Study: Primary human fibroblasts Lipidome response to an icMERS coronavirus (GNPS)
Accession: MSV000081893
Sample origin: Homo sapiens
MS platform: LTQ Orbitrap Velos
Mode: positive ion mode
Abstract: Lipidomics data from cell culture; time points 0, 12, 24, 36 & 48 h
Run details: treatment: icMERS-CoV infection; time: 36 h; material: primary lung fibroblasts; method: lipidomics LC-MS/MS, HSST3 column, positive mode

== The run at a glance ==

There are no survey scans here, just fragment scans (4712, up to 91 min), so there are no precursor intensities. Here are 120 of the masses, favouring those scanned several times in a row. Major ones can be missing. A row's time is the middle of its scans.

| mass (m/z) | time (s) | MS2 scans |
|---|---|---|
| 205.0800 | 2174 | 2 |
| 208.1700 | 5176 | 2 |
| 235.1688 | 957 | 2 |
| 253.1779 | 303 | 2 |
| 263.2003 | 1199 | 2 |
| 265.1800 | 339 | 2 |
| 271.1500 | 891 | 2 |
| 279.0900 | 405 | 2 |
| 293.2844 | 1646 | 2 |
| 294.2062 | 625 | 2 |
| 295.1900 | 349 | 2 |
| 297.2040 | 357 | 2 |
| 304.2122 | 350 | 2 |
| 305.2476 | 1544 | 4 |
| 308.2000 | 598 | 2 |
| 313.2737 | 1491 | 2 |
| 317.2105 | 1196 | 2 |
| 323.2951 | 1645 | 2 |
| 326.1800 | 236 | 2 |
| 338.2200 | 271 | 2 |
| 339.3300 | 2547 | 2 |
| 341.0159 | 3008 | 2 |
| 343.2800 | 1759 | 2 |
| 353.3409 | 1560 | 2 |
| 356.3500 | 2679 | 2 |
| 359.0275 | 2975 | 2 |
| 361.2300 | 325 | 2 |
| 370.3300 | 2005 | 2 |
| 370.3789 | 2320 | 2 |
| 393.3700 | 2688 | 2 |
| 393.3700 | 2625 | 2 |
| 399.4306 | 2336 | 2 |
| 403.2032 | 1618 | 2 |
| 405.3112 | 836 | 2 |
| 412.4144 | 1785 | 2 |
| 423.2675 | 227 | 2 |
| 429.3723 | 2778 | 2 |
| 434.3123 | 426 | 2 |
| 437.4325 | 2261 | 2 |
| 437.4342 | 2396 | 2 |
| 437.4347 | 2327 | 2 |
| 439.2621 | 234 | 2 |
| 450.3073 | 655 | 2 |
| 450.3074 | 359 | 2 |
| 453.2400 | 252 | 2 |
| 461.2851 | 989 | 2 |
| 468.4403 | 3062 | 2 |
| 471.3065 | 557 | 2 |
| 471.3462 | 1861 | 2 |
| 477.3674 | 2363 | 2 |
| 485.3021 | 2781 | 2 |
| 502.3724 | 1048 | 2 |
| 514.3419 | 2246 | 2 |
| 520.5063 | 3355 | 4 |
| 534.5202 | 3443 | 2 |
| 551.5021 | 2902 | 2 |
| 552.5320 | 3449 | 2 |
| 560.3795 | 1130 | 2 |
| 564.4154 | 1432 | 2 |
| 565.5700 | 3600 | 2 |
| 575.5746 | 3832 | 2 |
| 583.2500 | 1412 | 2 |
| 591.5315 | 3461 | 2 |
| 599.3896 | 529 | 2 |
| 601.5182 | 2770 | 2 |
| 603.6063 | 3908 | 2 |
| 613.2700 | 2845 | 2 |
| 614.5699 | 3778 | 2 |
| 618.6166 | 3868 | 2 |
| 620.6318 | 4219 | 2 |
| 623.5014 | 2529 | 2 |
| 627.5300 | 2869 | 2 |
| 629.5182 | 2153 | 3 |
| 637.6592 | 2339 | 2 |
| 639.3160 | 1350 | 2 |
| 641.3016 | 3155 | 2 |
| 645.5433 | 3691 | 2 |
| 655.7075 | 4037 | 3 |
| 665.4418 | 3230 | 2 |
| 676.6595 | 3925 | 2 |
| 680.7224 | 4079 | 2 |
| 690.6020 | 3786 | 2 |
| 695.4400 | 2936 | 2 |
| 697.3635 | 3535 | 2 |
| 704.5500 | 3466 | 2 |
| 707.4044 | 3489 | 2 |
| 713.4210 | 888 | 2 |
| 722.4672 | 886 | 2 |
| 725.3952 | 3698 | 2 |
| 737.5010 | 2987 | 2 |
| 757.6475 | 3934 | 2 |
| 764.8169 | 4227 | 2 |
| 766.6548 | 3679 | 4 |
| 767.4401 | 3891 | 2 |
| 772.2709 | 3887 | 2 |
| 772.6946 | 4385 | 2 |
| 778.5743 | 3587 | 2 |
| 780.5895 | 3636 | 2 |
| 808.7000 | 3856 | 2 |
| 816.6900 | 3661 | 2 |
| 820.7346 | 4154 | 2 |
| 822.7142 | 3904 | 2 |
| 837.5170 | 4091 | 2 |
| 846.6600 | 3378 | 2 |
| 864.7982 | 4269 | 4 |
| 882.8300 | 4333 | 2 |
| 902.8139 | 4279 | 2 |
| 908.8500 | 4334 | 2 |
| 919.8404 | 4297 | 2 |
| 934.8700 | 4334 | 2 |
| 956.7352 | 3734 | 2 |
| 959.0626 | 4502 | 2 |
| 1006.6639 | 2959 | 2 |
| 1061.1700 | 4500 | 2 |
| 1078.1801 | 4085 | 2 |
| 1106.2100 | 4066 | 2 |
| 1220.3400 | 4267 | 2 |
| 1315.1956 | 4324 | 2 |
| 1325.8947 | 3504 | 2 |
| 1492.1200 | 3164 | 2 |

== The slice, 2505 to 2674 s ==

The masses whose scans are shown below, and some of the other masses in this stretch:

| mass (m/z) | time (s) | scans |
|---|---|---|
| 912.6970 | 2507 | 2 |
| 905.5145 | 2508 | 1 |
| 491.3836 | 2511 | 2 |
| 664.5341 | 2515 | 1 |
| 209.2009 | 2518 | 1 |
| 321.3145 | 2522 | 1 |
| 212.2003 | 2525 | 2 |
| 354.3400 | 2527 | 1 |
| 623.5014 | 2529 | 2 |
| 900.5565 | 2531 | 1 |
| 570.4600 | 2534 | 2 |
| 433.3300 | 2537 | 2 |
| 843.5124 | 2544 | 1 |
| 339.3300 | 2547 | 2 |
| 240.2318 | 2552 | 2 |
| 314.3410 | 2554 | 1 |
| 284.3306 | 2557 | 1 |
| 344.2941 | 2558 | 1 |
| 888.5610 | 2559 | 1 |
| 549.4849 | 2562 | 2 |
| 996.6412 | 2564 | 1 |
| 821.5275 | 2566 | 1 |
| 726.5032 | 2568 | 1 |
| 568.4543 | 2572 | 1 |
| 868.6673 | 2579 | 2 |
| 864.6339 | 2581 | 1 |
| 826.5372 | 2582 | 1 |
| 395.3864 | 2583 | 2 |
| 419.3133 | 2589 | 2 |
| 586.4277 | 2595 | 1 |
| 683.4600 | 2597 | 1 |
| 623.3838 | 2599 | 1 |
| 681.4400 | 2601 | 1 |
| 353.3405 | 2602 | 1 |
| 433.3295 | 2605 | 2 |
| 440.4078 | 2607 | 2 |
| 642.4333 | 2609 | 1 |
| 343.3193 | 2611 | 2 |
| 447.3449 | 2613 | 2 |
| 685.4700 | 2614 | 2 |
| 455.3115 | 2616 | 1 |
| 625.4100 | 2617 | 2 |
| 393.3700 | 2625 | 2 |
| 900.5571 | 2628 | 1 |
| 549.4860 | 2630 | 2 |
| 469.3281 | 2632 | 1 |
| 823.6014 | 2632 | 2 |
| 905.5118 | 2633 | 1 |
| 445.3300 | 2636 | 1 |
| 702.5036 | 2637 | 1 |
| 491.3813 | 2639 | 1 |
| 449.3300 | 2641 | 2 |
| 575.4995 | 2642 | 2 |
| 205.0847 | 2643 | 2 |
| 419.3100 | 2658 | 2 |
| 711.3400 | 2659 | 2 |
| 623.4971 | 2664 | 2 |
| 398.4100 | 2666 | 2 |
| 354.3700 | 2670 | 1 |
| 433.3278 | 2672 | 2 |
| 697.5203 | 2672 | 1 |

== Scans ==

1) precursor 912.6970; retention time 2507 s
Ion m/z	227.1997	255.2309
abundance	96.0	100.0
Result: C48H98NO14+; most likely C48H94O14 as [M+NH4]+. No structure assigned. This scan alone may not settle the call.
Peak assignments:
- 255.2309 C16H31O2+
- 227.1997 C14H27O2+
Chance of each structure for C48H94O14 [M+NH4]+:
- CCCCCCCCCCCCCC(=O)OCCOCCOCCOCCOCCOCCOCCOCCOCCOCCOCCOC(=O)CCCCCCCCCCC (in silico): 0.19
- not listed: 0.81

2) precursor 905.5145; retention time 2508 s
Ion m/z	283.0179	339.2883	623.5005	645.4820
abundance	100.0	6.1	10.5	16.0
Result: Lipid PI 38:6 (C47H79O13P, [M+Na]+); chains and positions are not fixed.
Peak assignments:
- 283.0179 C6H13NaO9P+

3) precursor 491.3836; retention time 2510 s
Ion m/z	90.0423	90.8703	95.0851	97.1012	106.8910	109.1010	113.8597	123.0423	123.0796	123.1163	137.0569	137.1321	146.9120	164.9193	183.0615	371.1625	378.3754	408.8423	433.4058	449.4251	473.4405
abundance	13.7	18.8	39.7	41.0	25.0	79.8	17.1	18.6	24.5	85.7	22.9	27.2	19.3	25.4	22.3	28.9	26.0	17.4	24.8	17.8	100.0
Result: Fragments with one fitting formula: 137.1321 C10H17+, 123.1163 C9H15+, 109.1010 C8H13+, 97.1012 C7H13+, 95.0851 C7H11+.

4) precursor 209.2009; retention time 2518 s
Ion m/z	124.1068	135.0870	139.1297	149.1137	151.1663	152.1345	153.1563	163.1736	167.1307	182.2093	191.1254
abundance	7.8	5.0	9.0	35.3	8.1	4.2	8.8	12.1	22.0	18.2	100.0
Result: Composition C13H25N2+; not identified further. This scan alone may not settle the call. Some main peaks are unassigned, so the spectrum may be mixed.

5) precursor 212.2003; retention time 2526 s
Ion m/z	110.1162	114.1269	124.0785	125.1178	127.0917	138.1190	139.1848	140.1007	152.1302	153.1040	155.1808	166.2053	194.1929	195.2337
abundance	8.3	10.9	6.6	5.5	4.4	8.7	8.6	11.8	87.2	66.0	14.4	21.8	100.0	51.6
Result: Best ion formula, uncertain: C13H26NO+. This scan alone may not settle the call. Some main peaks are unassigned, so the spectrum may be mixed.

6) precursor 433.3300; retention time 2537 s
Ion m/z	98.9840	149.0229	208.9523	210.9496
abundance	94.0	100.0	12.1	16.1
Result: Best ion formula, uncertain: C27H45O4+. Some main peaks are unassigned, so the spectrum may be mixed.

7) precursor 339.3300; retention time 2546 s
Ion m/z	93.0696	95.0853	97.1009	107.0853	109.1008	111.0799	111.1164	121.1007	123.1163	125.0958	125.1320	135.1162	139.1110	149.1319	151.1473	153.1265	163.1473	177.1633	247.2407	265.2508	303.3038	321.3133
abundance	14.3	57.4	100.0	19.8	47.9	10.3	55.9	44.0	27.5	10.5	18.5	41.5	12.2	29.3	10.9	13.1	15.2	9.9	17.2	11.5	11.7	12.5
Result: Fragments with one fitting formula: 125.1320 C9H17+, 123.1163 C9H15+, 121.1007 C9H13+, 111.1164 C8H15+, 109.1008 C8H13+, 107.0853 C8H11+, 97.1009 C7H13+, 95.0853 C7H11+, 93.0696 C7H9+.

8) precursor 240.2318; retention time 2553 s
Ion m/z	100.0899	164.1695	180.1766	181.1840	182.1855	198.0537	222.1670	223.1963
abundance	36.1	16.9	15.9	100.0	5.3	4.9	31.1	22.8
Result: Best ion formula, uncertain: C15H30NO+. This scan alone may not settle the call. Some main peaks are unassigned, so the spectrum may be mixed.

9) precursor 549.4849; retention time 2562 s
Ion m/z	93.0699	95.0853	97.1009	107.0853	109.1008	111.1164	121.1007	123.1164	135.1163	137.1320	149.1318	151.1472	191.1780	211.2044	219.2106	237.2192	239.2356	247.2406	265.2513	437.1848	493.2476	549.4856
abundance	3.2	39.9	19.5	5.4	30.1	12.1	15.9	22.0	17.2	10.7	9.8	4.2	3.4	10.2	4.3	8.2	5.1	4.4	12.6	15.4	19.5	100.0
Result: C35H65O4+; most likely C35H66O5 as [M+H-H2O]+. No structure assigned. Class: Glycerolipids.
Peak assignments:
- 549.4856 precursor
- 265.2513 C18H33O+
- 247.2406 C18H31+
- 239.2356 C16H31O+
- 237.2192 C16H29O+
- 219.2106 C16H27+
- 211.2044 C14H27O+
- 191.1780 C14H23+
- 151.1472 C11H19+
- 149.1318 C11H17+
- 137.1320 C10H17+
- 135.1163 C10H15+
- 123.1164 C9H15+
- 121.1007 C9H13+
- 111.1164 C8H15+
- 109.1008 C8H13+
- 107.0853 C8H11+
- 97.1009 C7H13+
- 95.0853 C7H11+
- 93.0699 C7H9+

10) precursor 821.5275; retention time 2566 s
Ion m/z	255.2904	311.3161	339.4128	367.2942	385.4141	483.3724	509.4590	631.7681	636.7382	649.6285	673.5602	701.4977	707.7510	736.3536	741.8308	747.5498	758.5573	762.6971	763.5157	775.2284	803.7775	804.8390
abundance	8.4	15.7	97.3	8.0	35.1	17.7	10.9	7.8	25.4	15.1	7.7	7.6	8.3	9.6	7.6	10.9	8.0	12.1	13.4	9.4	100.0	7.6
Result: Best ion formula, uncertain: C46H78O10P+. This scan alone may not settle the call. Some main peaks are unassigned, so the spectrum may be mixed.

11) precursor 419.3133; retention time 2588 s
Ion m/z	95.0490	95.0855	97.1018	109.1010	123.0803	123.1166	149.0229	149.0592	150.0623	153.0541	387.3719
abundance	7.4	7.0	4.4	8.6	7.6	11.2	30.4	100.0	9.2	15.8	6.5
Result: C26H43O4+; most likely C26H42O4 as [M+H]+. No structure assigned.
Peak assignments:
- 153.0541 C8H9O3+
- 149.0592 C9H9O2+
- 149.0229 C8H5O3+
- 123.1166 C9H15+
- 123.0803 C8H11O+
- 109.1010 C8H13+
- 97.1018 C7H13+
- 95.0855 C7H11+
- 95.0490 C6H7O+

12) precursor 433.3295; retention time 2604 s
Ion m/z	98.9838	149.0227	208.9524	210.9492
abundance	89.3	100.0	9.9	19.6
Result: Best ion formula, uncertain: C27H45O4+.

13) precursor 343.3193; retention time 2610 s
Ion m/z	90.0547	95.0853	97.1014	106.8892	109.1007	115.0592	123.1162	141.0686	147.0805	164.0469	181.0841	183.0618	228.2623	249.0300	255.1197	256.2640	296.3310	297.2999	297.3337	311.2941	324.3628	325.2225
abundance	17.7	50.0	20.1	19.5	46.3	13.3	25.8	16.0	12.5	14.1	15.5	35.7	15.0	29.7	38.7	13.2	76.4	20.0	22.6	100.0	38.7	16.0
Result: [M+H]+ of C21H42O3; a weak lead is 2-methoxyethyl octadecanoate, CCCCCCCCCCCCCCCCCC(=O)OCCOC or something close to it.

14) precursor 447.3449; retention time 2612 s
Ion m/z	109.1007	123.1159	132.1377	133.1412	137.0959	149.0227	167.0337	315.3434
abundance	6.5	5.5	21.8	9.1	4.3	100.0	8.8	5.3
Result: Best ion formula, uncertain: C28H47O4+. Class: Benzene and substituted derivatives.
Peak assignments:
- 167.0337 C8H7O4+
- 149.0227 C8H5O3+
- 137.0959 C9H13O+
- 123.1159 C9H15+
- 109.1007 C8H13+
Chance of each structure for C28H46O4 [M+H]+:
- Didecyl phthalate, CCCCCCCCCCOC(=O)c1ccccc1C(=O)OCCCCCCCCCC: 0.09
- bis(2-propylheptyl) benzene-1,2-dicarboxylate, CCCCCC(CCC)COC(=O)c1ccccc1C(=O)OCC(CCC)CCCCC: 0.04
- not listed: 0.87

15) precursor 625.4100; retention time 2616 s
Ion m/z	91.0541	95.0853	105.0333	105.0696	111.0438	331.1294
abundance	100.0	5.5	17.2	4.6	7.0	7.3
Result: Fragments with one fitting formula: 95.0853 C7H11+, 91.0541 C7H7+. Possible markers: 91.0541 (benzyl or tropylium). Tentative formulas, best first: C38H57O7+, score 0.10.

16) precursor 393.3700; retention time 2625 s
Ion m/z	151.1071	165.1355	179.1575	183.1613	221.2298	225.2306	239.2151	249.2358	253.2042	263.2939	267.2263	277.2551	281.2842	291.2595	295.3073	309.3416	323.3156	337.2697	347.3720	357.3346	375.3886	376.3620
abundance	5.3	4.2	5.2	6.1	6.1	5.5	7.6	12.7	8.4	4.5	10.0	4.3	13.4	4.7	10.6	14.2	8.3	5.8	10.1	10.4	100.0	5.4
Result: Best ion formula, uncertain: C26H49O2+. This scan alone may not settle the call. Some main peaks are unassigned, so the spectrum may be mixed.

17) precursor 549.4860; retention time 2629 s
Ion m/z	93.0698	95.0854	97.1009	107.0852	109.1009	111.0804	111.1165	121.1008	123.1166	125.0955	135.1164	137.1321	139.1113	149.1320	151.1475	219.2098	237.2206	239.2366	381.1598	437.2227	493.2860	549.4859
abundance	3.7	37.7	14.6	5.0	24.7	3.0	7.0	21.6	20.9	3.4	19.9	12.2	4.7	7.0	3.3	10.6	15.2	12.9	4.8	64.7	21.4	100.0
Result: Composition C35H65O4+; not identified further. This scan alone may not settle the call.
Peak assignments:
- 549.4859 precursor
- 239.2366 C16H31O+
- 237.2206 C16H29O+
- 219.2098 C16H27+
- 151.1475 C11H19+
- 149.1320 C11H17+
- 139.1113 C9H15O+
- 137.1321 C10H17+
- 135.1164 C10H15+
- 125.0955 C8H13O+
- 123.1166 C9H15+
- 121.1008 C9H13+
- 111.1165 C8H15+
- 111.0804 C7H11O+
- 109.1009 C8H13+
- 107.0852 C8H11+
- 97.1009 C7H13+
- 95.0854 C7H11+
- 93.0698 C7H9+

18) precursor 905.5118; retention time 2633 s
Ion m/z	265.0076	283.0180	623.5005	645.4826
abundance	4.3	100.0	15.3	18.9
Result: Lipid PI 38:6 (C47H79O13P, [M+Na]+); chains and positions are not fixed.

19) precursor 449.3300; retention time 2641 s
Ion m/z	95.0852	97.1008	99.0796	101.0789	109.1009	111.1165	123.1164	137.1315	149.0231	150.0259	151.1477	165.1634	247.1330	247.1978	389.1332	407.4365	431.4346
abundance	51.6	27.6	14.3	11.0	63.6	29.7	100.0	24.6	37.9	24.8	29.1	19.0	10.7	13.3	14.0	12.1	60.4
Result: Fragments with one fitting formula: 165.1634 C12H21+, 151.1477 C11H19+, 123.1164 C9H15+, 111.1165 C8H15+, 109.1009 C8H13+, 97.1008 C7H13+, 95.0852 C7H11+.

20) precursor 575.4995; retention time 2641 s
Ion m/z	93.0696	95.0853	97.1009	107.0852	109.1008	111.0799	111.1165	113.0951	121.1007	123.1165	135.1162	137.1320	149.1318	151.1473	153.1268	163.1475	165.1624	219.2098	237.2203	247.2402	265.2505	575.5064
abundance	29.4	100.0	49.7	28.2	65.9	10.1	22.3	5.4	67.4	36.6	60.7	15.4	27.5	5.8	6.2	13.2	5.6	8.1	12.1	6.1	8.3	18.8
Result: Best ion formula, uncertain: C37H67O4+. This scan alone may not settle the call.
Peak assignments:
- 575.5064 precursor
- 265.2505 C18H33O+
- 247.2402 C18H31+
- 237.2203 C16H29O+
- 219.2098 C16H27+
- 165.1624 C12H21+
- 163.1475 C12H19+
- 153.1268 C10H17O+
- 151.1473 C11H19+
- 149.1318 C11H17+
- 137.1320 C10H17+
- 135.1162 C10H15+
- 123.1165 C9H15+
- 121.1007 C9H13+
- 113.0951 C7H13O+
- 111.1165 C8H15+
- 111.0799 C7H11O+
- 109.1008 C8H13+
- 107.0852 C8H11+
- 97.1009 C7H13+
- 95.0853 C7H11+
- 93.0696 C7H9+

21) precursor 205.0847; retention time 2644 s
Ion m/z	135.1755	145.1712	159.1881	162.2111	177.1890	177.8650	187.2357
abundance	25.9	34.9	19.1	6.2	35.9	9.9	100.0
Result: Best ion formula, uncertain: C12H13O3+. This scan alone may not settle the call. Some main peaks are unassigned, so the spectrum may be mixed.

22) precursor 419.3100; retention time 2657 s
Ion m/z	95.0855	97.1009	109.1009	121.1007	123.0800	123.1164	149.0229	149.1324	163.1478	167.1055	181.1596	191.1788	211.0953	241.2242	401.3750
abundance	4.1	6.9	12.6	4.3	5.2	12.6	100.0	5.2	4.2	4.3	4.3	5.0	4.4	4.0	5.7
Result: Fragments with one fitting formula: 149.1324 C11H17+, 123.1164 C9H15+, 109.1009 C8H13+, 97.1009 C7H13+.

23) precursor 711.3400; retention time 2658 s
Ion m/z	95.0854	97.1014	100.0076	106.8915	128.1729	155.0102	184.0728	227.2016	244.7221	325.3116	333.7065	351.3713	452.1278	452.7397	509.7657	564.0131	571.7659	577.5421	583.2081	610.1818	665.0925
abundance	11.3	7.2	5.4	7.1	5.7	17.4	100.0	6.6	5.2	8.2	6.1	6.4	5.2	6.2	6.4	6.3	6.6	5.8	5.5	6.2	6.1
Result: Fragments with one fitting formula: 97.1014 C7H13+, 95.0854 C7H11+.

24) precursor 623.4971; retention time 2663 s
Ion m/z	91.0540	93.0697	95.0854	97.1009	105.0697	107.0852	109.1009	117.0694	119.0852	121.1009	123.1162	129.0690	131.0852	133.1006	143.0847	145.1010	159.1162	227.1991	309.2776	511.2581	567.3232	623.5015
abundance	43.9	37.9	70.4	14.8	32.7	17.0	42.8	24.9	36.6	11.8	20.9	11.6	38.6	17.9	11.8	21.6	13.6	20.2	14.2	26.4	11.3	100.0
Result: C41H67O4+; most likely C41H68O5 as [M+H-H2O]+. No structure assigned. This scan alone may not settle the call.
Peak assignments:
- 623.5015 precursor
- 309.2776 C20H37O2+
- 227.1991 C14H27O2+
- 159.1162 C12H15+
- 145.1010 C11H13+
- 143.0847 C11H11+
- 133.1006 C10H13+
- 131.0852 C10H11+
- 129.0690 C10H9+
- 123.1162 C9H15+
- 121.1009 C9H13+
- 119.0852 C9H11+
- 117.0694 C9H9+
- 109.1009 C8H13+
- 107.0852 C8H11+
- 105.0697 C8H9+
- 97.1009 C7H13+
- 95.0854 C7H11+
- 93.0697 C7H9+
- 91.0540 C7H7+

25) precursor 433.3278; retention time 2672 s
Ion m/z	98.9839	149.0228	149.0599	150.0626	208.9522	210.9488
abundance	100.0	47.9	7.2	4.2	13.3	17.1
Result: Best ion formula, uncertain: C27H45O4+. This scan alone may not settle the call. Some main peaks are unassigned, so the spectrum may be mixed.

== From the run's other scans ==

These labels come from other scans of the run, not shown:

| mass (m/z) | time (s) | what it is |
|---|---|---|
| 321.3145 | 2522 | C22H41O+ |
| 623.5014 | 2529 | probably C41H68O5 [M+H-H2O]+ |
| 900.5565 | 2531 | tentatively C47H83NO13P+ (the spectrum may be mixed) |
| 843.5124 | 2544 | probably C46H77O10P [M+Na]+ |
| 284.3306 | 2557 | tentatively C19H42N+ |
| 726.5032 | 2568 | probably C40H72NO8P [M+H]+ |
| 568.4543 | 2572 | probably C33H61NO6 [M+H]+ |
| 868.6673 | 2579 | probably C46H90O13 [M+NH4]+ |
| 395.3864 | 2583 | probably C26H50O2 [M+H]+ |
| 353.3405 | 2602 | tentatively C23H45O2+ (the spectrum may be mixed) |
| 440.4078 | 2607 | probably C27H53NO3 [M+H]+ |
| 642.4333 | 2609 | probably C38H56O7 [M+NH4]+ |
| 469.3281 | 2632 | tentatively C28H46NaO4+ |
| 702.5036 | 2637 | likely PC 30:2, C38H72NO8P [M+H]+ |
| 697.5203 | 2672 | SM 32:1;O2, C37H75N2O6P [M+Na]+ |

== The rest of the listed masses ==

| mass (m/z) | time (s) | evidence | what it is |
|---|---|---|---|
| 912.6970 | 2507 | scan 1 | probably C48H94O14 [M+NH4]+ |
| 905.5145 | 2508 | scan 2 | PI 38:6, C47H79O13P [M+Na]+ |
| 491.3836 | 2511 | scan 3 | unknown |
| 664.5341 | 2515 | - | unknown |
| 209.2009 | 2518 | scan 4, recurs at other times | probably C13H25N2+ (the spectrum may be mixed) (perhaps background, or a peak's tail) |
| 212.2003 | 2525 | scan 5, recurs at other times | tentatively C13H26NO+ (the spectrum may be mixed) (perhaps background, or a peak's tail) |
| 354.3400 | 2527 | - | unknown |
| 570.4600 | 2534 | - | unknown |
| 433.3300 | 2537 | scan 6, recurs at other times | tentatively C27H45O4+ (the spectrum may be mixed) (perhaps background, or a peak's tail) |
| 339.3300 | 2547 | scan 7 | unknown |
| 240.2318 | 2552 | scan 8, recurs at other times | tentatively C15H30NO+ (the spectrum may be mixed) (perhaps background, or a peak's tail) |
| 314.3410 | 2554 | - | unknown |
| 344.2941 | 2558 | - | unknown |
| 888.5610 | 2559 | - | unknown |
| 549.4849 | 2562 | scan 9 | probably C35H66O5 [M+H-H2O]+ |
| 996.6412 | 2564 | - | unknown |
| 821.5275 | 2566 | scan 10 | tentatively C46H78O10P+ (the spectrum may be mixed) |
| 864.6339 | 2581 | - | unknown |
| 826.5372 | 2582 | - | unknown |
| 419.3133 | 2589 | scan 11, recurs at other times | probably C26H42O4 [M+H]+ (perhaps background, or a peak's tail) |
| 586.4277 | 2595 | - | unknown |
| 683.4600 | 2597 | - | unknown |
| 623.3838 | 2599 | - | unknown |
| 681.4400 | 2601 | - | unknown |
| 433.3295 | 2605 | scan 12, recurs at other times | tentatively C27H45O4+ (perhaps background, or a peak's tail) |
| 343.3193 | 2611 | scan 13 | tentatively 2-methoxyethyl octadecanoate or an isomer, C21H42O3 [M+H]+, usually a lab contaminant |
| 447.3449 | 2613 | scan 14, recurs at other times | tentatively C28H47O4+ (perhaps background, or a peak's tail) |
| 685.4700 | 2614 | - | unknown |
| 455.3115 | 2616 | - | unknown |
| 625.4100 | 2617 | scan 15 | unknown |
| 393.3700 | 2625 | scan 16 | tentatively C26H49O2+ (the spectrum may be mixed) |
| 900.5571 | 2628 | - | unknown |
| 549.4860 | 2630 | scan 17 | probably C35H65O4+ |
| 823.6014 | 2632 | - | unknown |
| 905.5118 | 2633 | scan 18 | PI 38:6, C47H79O13P [M+Na]+ |
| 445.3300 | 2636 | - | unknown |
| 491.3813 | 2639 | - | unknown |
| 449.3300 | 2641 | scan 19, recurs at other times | unknown (perhaps background, or a peak's tail) |
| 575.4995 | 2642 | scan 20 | tentatively C37H67O4+ |
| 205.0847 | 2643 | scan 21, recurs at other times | tentatively C12H13O3+ (the spectrum may be mixed) (perhaps background, or a peak's tail) |
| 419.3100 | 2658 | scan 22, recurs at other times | unknown (perhaps background, or a peak's tail) |
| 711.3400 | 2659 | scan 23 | unknown |
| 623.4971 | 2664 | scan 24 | probably C41H68O5 [M+H-H2O]+ |
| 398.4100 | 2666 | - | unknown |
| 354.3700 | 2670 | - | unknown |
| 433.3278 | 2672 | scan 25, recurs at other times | tentatively C27H45O4+ (the spectrum may be mixed) (perhaps background, or a peak's tail) |